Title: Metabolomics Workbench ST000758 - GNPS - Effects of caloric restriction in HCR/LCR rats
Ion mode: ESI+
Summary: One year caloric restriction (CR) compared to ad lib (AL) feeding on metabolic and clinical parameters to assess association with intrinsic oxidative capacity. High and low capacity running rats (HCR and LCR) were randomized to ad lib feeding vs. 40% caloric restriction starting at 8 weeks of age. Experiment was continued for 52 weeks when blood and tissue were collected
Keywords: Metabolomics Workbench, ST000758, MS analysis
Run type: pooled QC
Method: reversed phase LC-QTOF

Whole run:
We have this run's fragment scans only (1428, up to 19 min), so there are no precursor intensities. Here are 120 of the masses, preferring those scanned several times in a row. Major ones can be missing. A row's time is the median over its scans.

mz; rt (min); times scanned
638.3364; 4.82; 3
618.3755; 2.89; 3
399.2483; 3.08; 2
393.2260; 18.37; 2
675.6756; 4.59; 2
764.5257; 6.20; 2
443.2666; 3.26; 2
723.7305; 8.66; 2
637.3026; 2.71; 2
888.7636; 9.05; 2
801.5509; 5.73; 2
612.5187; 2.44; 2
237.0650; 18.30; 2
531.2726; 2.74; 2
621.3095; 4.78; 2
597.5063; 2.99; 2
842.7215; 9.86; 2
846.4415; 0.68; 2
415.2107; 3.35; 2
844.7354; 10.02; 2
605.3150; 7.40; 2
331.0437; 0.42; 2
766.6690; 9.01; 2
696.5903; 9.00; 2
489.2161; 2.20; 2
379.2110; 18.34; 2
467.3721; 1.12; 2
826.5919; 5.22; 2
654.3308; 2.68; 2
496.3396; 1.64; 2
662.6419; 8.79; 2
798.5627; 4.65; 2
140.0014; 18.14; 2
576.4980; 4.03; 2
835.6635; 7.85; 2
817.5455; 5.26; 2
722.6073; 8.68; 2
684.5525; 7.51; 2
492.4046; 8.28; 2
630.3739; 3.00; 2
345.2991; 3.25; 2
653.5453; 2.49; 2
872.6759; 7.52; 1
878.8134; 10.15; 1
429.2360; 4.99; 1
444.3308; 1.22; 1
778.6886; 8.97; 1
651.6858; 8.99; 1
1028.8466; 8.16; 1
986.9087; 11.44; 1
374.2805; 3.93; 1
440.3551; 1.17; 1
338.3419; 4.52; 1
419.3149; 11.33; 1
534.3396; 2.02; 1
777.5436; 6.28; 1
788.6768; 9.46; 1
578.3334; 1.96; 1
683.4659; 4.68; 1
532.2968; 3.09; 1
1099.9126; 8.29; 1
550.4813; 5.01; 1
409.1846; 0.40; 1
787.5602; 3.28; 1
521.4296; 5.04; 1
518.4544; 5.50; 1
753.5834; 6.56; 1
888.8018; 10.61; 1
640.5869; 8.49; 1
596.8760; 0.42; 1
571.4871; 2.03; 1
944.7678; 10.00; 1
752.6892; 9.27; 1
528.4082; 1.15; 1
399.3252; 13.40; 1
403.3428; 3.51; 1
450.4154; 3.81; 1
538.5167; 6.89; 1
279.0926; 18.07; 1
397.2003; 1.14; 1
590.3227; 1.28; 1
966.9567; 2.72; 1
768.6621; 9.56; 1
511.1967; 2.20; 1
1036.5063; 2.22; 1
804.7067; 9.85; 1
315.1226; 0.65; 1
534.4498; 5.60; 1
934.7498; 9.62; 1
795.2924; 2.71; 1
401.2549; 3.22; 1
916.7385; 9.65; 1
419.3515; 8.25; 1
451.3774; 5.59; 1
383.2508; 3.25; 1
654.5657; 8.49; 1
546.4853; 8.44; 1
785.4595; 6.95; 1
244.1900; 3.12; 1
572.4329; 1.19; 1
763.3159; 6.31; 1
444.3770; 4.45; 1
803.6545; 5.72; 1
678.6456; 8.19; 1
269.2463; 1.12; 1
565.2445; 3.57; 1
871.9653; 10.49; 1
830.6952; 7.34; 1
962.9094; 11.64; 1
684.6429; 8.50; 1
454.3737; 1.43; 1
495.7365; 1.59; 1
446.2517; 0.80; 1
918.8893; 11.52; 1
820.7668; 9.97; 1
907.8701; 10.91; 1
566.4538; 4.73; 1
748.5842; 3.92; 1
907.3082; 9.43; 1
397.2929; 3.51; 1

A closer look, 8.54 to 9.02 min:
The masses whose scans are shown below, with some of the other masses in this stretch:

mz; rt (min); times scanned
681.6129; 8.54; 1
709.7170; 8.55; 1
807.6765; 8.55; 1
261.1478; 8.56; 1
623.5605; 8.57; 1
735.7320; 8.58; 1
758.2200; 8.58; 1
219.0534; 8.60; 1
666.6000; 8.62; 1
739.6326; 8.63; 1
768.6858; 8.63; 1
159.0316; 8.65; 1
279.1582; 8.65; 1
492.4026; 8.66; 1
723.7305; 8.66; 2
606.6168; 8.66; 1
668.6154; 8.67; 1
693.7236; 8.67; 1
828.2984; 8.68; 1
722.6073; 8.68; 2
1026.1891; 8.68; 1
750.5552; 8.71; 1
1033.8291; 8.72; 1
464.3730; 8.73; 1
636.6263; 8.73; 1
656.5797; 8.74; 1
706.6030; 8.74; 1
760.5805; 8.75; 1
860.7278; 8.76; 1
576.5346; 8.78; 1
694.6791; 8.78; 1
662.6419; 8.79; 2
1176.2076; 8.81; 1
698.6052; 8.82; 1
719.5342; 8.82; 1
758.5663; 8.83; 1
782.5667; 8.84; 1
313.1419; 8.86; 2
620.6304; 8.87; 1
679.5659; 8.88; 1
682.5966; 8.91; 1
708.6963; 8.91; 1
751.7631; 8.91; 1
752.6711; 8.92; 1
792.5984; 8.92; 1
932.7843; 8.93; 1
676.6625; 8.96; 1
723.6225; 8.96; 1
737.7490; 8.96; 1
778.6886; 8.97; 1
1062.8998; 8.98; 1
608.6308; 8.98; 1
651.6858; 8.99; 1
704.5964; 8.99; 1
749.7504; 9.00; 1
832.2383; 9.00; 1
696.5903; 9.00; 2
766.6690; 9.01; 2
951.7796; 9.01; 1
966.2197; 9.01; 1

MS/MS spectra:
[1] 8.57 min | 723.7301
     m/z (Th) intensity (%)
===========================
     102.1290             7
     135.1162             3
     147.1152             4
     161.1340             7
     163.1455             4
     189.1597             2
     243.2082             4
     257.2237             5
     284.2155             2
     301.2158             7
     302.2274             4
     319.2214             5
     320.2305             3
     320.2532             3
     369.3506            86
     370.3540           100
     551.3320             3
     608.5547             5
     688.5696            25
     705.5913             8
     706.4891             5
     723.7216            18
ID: Candidate ion formulas, none certain: C46H95N2O3+ 0.49.

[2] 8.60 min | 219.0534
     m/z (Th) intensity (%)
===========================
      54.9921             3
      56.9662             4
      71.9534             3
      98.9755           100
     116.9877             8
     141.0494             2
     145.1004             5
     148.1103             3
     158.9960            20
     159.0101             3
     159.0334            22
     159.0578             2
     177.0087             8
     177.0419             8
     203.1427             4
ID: Reads as metal adduct ion.

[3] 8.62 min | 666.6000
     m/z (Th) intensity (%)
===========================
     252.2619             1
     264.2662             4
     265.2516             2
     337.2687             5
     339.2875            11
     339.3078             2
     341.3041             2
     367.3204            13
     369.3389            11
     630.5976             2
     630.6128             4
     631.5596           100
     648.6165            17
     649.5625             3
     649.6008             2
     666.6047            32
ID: Composition C41H80NO5+; not identified further. A better scan would help confirm this.

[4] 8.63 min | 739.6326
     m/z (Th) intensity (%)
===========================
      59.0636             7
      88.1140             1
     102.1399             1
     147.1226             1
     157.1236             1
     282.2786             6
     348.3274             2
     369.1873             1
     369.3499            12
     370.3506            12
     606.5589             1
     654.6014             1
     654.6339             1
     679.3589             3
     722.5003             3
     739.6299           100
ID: Ion formula probably C47H83N2O4+. Another ion of the same compound would help confirm this.

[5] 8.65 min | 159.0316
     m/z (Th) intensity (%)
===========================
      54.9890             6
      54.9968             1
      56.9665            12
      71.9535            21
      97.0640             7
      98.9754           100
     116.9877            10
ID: Reads as inorganic or metal-containing ion.

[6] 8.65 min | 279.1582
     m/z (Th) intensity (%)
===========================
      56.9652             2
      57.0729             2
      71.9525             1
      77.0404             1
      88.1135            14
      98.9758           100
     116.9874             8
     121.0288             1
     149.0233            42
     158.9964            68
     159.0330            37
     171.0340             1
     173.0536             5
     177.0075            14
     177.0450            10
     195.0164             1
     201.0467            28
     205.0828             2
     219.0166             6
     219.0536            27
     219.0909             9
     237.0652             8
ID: Reads as calcium adduct ion (CaC10H27N2O4+).

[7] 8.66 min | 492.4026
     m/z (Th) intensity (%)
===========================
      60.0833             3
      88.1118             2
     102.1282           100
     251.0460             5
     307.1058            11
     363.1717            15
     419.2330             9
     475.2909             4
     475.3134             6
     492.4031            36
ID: Ion formula probably C30H54NO4+. A better scan would help confirm this.

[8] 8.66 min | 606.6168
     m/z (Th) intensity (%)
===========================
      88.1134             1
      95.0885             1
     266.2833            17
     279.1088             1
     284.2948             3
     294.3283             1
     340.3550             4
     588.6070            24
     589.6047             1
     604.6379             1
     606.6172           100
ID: Composition C40H80NO2+; not identified further.
Peak assignments: 606.6172: precursor | 588.6070: C40H78NO+ | 284.2948: C18H38NO+ | 266.2833: C18H36N+

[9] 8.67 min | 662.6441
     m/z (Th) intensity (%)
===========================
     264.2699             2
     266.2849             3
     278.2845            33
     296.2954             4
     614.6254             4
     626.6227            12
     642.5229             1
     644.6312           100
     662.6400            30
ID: A weak lead: Cer 43:2;O2, C43H83NO3, [M+H]+.
Peak assignments: 662.6400: precursor | 644.6312: C43H82NO2+ | 626.6227: C43H80NO+ | 296.2954: C19H38NO+ | 278.2845: C19H36N+

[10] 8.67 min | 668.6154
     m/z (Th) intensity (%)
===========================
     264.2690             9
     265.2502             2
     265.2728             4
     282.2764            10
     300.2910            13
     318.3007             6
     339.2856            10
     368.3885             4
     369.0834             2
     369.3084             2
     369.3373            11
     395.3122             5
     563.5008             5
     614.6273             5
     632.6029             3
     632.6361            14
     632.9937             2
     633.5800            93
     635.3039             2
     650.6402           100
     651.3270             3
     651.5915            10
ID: Composition C41H82NO5+; not identified further.
Peak assignments: 651.5915: C41H79O5+ | 633.5800: C41H77O4+ | 369.3373: C23H45O3+ | 318.3007: C18H40NO3+ | 300.2910: C18H38NO2+ | 264.2690: C18H34N+

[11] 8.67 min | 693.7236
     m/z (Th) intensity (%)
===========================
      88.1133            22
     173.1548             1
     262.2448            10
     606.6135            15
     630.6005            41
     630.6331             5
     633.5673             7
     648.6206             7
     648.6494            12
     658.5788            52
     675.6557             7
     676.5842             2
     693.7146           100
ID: Reads as inorganic or metal-containing ion.

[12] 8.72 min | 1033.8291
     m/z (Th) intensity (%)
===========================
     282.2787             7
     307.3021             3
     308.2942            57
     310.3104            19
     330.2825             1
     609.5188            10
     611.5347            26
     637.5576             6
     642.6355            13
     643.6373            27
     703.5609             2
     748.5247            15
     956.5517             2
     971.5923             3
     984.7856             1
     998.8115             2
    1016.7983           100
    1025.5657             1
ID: Ion formula probably C61H114N2O8P+.
Chance of each structure for C61H110NO8P [M+NH4]+: CCC=CCC=CCC=CCC=CCC=CCCCCCCCCCCCCCCCCCCCCCC(=O)OCC(O)COP(=O)(O)OCCNC(=O)CCCCCCCCCC=CCCCCCC: 0.14 | CCCCC=CCCCCCCCCCCCCOCC(COP(=O)(O)OCCNC(=O)CCCCCCCCCC=CCCCCCC)OC(=O)CCCC=CCC=CCC=CCC=CCCCCC: 0.12 | not listed: 0.74
Peak assignments: 1016.7983: C61H111NO8P+ | 748.5247: C43H75NO7P+ | 310.3104: C20H40NO+ | 308.2942: C20H38NO+ | 282.2787: C18H36NO+

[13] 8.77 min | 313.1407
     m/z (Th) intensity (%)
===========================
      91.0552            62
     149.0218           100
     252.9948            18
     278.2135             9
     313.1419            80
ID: Ion formula probably C19H21O4+. A better scan would help confirm this.

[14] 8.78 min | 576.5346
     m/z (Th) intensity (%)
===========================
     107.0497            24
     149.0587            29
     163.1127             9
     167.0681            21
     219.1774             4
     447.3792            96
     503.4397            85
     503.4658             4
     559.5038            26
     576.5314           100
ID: Low-mass fragments fit 163.1127 C11H15O+, 107.0497 C7H7O+.

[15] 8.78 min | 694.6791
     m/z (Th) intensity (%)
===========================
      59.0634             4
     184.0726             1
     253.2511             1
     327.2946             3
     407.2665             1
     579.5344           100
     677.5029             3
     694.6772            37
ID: Reads as inorganic or metal-containing ion.

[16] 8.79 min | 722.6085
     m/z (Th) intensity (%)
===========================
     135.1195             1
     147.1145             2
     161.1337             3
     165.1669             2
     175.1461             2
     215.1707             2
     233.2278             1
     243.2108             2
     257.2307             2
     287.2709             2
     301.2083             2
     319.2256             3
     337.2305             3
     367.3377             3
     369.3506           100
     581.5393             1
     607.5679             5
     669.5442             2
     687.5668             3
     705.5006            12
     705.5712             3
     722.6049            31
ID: Likely the lipid CE 20:4;O2 (C47H76O4, [M+NH4]+).
Peak assignments: 722.6049: precursor | 607.5679: C39H75O4+ | 369.3506: C27H45+

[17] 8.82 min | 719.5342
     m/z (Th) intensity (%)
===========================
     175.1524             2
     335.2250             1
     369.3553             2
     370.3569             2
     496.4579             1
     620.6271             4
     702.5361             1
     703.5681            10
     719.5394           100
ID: Ion formula probably C45H76KO4+. Another ion of the same compound would help confirm this.

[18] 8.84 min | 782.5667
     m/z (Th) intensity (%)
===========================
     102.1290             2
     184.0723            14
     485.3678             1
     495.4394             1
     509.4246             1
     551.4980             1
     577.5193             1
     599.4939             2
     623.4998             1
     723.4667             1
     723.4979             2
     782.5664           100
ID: Ion formula probably C44H81NO8P+. Likely class: Glycerophospholipids.
Peak assignments: 782.5664: precursor | 723.4979: C41H72O8P+ | 495.4394: C31H59O4+ | 184.0723: C5H15NO4P+

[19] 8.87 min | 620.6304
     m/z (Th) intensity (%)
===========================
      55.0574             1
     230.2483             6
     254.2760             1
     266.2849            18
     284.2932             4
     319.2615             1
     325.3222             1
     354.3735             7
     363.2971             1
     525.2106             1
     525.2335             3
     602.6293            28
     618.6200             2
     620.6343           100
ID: Composition C41H82NO2+; not identified further.
Chance of each structure for C41H81NO2 [M+H]+: CCCCCCCCCCCCCC=CC(O)C(C)NC(=O)CCCCCCCCCCCCCCCCCCCCCC (in silico): 0.21 | not listed: 0.79
Peak assignments: 620.6343: precursor | 354.3735: C23H48NO+ | 284.2932: C18H38NO+ | 266.2849: C18H36N+ | 230.2483: C14H32NO+

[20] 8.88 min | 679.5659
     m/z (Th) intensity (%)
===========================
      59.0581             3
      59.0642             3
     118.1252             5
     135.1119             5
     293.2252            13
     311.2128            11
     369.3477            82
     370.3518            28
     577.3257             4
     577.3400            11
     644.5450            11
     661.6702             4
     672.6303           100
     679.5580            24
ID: Ion formula probably C45H75O4+. A better scan would help confirm this.

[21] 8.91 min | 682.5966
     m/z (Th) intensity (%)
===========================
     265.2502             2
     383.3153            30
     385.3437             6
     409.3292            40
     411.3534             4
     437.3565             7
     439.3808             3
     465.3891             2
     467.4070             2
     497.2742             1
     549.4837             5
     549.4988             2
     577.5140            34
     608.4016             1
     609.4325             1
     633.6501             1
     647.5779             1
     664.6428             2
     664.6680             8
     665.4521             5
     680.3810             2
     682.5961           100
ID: Ion formula probably C41H80NO6+.
Peak assignments: 682.5961: precursor | 467.4070: C29H55O4+ | 439.3808: C27H51O4+ | 409.3292: C25H45O4+ | 383.3153: C23H43O4+

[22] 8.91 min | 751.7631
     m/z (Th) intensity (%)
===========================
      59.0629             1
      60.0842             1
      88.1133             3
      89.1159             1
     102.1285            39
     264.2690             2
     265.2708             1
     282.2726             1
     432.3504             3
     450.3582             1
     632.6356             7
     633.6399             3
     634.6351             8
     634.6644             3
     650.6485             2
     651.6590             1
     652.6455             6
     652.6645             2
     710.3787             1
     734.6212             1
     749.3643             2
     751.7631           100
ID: Low-mass fragments fit 102.1285 C6H16N+. Candidate ion formulas, none certain: C48H99N2O3+ 0.21.

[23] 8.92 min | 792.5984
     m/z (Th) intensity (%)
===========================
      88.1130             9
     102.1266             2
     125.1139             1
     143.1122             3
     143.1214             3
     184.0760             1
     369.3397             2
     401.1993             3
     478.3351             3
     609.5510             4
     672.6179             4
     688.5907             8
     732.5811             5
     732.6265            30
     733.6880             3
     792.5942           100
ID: Neutral losses: C2H4O2 to 732.5811. Low-mass fragments fit 88.1130 C5H14N+.

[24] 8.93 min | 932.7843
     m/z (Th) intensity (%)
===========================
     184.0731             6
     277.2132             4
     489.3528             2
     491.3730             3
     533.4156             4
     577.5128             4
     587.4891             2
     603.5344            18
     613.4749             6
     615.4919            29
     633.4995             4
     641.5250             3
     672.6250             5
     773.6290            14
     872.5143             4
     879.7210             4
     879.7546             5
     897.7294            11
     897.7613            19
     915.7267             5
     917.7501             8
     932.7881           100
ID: Composition C57H106NO8+; not identified further. A better scan would help confirm this.

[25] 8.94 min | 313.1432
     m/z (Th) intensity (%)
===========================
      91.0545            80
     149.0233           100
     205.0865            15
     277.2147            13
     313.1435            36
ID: [M+H]+ of C19H20O4; probably Benzyl butyl phthalate, CCCCOC(=O)c1ccccc1C(=O)OCc1ccccc1 or a near isomer.
Chance of each structure for C19H20O4 [M+H]+: Benzyl butyl phthalate, CCCCOC(=O)c1ccccc1C(=O)OCc1ccccc1: 0.45 | not listed: 0.55
Peak assignments: 313.1435: precursor | 205.0865: C12H13O3+ | 149.0233: C8H5O3+ | 91.0545: C7H7+

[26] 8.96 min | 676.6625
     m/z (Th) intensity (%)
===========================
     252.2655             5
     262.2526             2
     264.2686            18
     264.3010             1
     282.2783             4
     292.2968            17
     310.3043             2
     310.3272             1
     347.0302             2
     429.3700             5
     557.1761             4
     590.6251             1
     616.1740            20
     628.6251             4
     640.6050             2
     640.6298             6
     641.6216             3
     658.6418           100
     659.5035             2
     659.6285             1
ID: Ion formula probably C44H86NO3+. A better scan would help confirm this.

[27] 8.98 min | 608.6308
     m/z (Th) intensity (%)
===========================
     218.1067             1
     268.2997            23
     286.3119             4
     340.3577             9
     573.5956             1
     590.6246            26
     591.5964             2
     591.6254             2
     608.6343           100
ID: C40H82NO2+; most likely C40H81NO2 as [M+H]+. No structure assigned.
Peak assignments: 608.6343: precursor | 590.6246: C40H80NO+ | 573.5956: C40H77O+ | 340.3577: C22H46NO+ | 286.3119: C18H40NO+ | 268.2997: C18H38N+

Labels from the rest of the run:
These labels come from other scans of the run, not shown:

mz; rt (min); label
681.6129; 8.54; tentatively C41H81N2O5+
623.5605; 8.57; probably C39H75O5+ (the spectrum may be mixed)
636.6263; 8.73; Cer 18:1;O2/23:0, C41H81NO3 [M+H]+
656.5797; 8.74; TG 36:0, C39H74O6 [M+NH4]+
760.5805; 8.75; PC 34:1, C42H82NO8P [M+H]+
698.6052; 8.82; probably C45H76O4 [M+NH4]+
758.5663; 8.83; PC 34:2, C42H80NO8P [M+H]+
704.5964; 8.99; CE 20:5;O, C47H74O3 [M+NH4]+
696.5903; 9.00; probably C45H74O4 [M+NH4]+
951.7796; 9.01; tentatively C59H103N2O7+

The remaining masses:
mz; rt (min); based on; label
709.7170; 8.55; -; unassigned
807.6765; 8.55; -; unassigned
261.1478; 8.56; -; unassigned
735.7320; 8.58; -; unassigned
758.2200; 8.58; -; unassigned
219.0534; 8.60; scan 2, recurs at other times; probably a metal adduct ion (perhaps background, or a peak's tail)
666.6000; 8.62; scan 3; probably C41H80NO5+
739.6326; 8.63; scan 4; tentatively C47H83N2O4+
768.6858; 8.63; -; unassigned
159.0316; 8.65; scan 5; probably an inorganic or metal-containing ion
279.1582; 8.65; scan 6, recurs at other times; probably a calcium adduct ion (perhaps background, or a peak's tail)
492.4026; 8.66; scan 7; tentatively C30H54NO4+
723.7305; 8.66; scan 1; unassigned
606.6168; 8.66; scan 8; C40H80NO2+
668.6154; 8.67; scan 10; C41H82NO5+
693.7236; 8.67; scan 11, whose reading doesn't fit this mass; unassigned
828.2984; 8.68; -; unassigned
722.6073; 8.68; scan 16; likely CE 20:4;O2, C47H76O4 [M+NH4]+
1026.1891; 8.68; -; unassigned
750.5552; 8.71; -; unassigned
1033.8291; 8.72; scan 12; tentatively C61H114N2O8P+
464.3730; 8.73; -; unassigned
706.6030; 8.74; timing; probably [M+2Na-H]+ of the molecule that gives 662.6419 (tentatively Cer 43:2;O2)
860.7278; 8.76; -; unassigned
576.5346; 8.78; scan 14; unassigned
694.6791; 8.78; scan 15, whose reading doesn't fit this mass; unassigned
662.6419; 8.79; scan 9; tentatively Cer 43:2;O2, C43H83NO3 [M+H]+
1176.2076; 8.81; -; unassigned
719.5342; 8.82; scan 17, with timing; probably [M+K]+ of the molecule that gives 698.6052 (C45H76O4)
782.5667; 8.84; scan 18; tentatively C44H81NO8P+
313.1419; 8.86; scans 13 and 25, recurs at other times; likely Benzyl butyl phthalate or an isomer, C19H20O4 [M+H]+, usually a lab contaminant (perhaps background, or a peak's tail)
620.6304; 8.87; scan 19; C41H82NO2+
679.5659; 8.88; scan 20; tentatively C45H75O4+
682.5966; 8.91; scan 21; tentatively C41H80NO6+
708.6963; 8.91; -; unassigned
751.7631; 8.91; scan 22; unassigned
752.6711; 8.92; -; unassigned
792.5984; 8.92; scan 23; unassigned
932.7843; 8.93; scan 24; probably C57H106NO8+
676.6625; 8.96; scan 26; tentatively C44H86NO3+
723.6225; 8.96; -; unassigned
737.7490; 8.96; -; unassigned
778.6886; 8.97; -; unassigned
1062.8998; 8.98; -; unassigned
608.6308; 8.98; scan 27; probably C40H81NO2 [M+H]+
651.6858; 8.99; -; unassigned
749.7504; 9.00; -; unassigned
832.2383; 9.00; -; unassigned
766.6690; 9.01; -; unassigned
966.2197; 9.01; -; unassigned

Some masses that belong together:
- At 8.79 min, 2 masses probably come from one molecule, tentatively Cer 43:2;O2 (C43H83NO3): 662.6419 [M+H]+ and 706.6030 [M+2Na-H]+.
- At 8.82 min, 2 masses probably come from one molecule, C45H76O4: 698.6052 [M+NH4]+ and 719.5342 [M+K]+.